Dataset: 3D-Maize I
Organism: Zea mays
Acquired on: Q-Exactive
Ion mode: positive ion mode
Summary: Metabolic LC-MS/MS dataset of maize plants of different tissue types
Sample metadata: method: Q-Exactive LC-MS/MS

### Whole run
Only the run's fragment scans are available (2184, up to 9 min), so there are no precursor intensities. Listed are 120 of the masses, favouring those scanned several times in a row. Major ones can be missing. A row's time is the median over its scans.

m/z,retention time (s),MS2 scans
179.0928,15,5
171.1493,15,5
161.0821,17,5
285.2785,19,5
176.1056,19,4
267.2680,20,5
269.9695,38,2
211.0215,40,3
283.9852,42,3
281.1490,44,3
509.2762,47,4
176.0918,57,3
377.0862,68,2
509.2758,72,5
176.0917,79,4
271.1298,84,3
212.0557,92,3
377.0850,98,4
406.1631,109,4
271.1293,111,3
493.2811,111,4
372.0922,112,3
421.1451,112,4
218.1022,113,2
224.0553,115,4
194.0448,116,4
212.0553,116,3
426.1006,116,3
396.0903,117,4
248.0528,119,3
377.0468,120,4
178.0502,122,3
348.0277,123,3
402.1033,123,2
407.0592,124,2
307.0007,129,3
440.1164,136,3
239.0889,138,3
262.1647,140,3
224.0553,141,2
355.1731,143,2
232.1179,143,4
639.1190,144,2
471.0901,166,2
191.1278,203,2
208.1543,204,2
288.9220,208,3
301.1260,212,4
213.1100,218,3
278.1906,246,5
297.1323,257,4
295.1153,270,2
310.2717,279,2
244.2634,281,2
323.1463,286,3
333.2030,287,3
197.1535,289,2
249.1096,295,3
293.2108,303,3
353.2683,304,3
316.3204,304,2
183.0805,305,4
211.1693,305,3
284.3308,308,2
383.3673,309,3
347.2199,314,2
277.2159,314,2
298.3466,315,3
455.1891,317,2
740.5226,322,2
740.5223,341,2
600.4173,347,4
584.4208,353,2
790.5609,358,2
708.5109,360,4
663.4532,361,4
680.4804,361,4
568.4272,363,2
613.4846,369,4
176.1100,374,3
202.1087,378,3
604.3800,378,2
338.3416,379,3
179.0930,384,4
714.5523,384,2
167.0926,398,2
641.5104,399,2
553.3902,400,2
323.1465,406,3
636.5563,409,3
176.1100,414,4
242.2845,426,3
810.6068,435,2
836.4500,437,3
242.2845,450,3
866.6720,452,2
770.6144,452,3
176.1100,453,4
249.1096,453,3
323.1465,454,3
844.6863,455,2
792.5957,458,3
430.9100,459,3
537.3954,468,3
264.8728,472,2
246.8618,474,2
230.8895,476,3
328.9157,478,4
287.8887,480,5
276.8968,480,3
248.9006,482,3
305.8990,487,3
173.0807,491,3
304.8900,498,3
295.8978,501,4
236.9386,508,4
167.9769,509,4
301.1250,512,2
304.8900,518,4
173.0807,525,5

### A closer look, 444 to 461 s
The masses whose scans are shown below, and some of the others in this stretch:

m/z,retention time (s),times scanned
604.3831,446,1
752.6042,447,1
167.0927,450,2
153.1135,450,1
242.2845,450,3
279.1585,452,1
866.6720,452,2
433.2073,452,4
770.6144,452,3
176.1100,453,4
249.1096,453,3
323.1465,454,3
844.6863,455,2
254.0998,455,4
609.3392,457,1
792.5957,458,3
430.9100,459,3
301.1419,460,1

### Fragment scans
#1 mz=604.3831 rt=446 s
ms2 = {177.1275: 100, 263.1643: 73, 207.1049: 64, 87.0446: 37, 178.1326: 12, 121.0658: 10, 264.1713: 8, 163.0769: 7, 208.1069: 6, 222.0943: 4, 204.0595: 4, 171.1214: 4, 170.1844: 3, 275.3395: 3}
Composition C34H54NO8+; not identified further. Estimated probability 0.98.
Peak assignments:
  263.1643 C16H23O3+
  207.1049 C15H13N+•
  177.1275 C12H17O+
  163.0769 C10H11O2+
  121.0658 C8H9O+
  87.0446 C4H7O2+

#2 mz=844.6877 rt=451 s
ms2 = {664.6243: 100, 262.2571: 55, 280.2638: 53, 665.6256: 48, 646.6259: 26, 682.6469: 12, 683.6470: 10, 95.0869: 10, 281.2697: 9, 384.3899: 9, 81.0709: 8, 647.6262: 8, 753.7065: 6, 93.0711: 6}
C48H94NO10+; most likely C48H93NO10 as [M+H]+. No structure assigned. Estimated probability 0.94.
Peak assignments:
  664.6243 C42H82NO4+ (C6H12O6 lost)
  280.2638 C18H34NO+
  93.0711 C7H9+
  81.0709 C6H9+

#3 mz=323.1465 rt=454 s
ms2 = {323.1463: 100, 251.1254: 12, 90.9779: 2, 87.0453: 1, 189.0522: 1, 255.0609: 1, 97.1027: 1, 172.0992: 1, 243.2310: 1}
Tentative composition C15H24NaO6+. This scan alone may not settle the call. Estimated probability 0.86.
Peak assignments:
  323.1463 C15H24NaO6+ (precursor)
  251.1254 C12H20NaO4+ (C3H4O2 lost)
  189.0522 C9H10NaO3+ (C6H14O3 lost)
  87.0453 C4H7O2+

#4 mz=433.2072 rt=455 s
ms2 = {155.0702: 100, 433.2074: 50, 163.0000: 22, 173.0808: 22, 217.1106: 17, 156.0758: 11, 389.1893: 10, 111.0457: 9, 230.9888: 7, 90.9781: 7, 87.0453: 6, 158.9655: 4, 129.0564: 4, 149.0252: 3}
[M+H]+ of C20H32O10; best candidate, uncertain: 1,4,7,14,17,20-hexaoxacyclohexacosane-8,13,21,26-tetrone, O=C1CCCCC(=O)OCCOCCOC(=O)CCCCC(=O)OCCOCCO1. Estimated probability 0.61. Class: Carboxylic acids and derivatives. This scan alone may not settle the call.
Structure candidates for C20H32O10 [M+H]+, most likely first:
  1,4,7,14,17,20-hexaoxacyclohexacosane-8,13,21,26-tetrone, O=C1CCCCC(=O)OCCOCCOC(=O)CCCCC(=O)OCCOCCO1, p=61%
  not listed, p=39%
Peak assignments:
  433.2074 C20H33O10+ (precursor)
  173.0808 C8H13O4+
  155.0702 C8H11O3+
  87.0453 C4H7O2+

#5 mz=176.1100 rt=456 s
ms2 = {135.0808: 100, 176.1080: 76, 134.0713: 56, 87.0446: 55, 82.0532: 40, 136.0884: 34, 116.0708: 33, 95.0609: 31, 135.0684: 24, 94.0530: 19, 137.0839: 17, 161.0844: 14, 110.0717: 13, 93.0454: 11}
Not annotated.

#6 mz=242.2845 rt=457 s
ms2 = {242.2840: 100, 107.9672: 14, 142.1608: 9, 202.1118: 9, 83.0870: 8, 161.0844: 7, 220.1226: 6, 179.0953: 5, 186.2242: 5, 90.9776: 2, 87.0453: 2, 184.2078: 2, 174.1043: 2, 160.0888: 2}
Tentative composition C16H36N+.

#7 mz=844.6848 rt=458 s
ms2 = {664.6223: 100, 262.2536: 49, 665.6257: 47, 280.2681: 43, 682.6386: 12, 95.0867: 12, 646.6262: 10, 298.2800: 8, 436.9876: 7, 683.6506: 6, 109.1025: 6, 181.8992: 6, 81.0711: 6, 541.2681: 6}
Composition C48H94NO10+; not identified further. This scan alone may not settle the call.

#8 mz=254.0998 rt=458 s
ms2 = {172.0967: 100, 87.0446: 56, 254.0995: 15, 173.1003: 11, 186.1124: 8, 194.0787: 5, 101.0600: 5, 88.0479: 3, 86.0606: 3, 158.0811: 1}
[M+Na]+ of C10H17NO5; best candidate, uncertain: 2-[acetyl(2-acetyloxyethyl)amino]ethyl acetate, CC(=O)OCCN(CCOC(C)=O)C(C)=O. Estimated probability 0.65.
Structure candidates for C10H17NO5 [M+Na]+, most likely first:
  2-[acetyl(2-acetyloxyethyl)amino]ethyl acetate, CC(=O)OCCN(CCOC(C)=O)C(C)=O, p=65%
  not listed, p=35%
Peak assignments:
  254.0995 C10H17NNaO5+ (precursor)
  194.0787 C8H13NNaO3+ (C2H4O2 lost)
  186.1124 C9H16NO3+ (CHNaO2 lost)
  172.0967 C8H14NO3+ (C2H3NaO2 lost)
  101.0600 C5H9O2+ (C5H8NNaO3 lost)
  87.0446 C4H7O2+ (C6H10NNaO3 lost)

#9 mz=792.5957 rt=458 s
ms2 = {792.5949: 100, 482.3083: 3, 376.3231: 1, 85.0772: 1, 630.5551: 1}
A weak lead: HexCer 38:2;O3, C44H83NO9, [M+Na]+. This scan alone may not settle the call. Estimated probability 0.69.
Peak assignments:
  792.5949 C44H83NNaO9+ (precursor)
  482.3083 C24H45NNaO7+
  376.3231 C24H42NO2+

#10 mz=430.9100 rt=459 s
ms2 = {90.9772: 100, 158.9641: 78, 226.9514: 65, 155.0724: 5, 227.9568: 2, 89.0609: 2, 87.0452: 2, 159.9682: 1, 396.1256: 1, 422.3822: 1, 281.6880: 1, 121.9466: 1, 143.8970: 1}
Likely salt cluster ion. Estimated probability 0.80.

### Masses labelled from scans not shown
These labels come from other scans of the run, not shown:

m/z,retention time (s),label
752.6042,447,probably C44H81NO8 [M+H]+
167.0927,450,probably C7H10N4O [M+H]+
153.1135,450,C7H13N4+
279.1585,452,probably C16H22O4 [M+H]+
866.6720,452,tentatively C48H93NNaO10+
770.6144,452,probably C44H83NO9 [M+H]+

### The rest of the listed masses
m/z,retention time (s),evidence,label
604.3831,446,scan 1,C34H54NO8+
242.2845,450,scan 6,tentatively C16H36N+
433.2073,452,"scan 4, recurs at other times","tentatively 1,4,7,14,17,20-hexaoxacyclohexacosane-8,13,21,26-tetrone, C20H32O10 [M+H]+, usually a lab contaminant (perhaps background, or a peak's tail)"
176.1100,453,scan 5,unknown
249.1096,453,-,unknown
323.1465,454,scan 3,tentatively C15H24NaO6+
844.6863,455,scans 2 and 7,probably C48H93NO10 [M+H]+
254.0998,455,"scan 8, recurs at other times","tentatively 2-[acetyl(2-acetyloxyethyl)amino]ethyl acetate, C10H17NO5 [M+Na]+, usually a lab contaminant (perhaps background, or a peak's tail)"
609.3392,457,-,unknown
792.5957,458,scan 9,"tentatively HexCer 38:2;O3, C44H83NO9 [M+Na]+"
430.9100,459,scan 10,probably a salt cluster ion
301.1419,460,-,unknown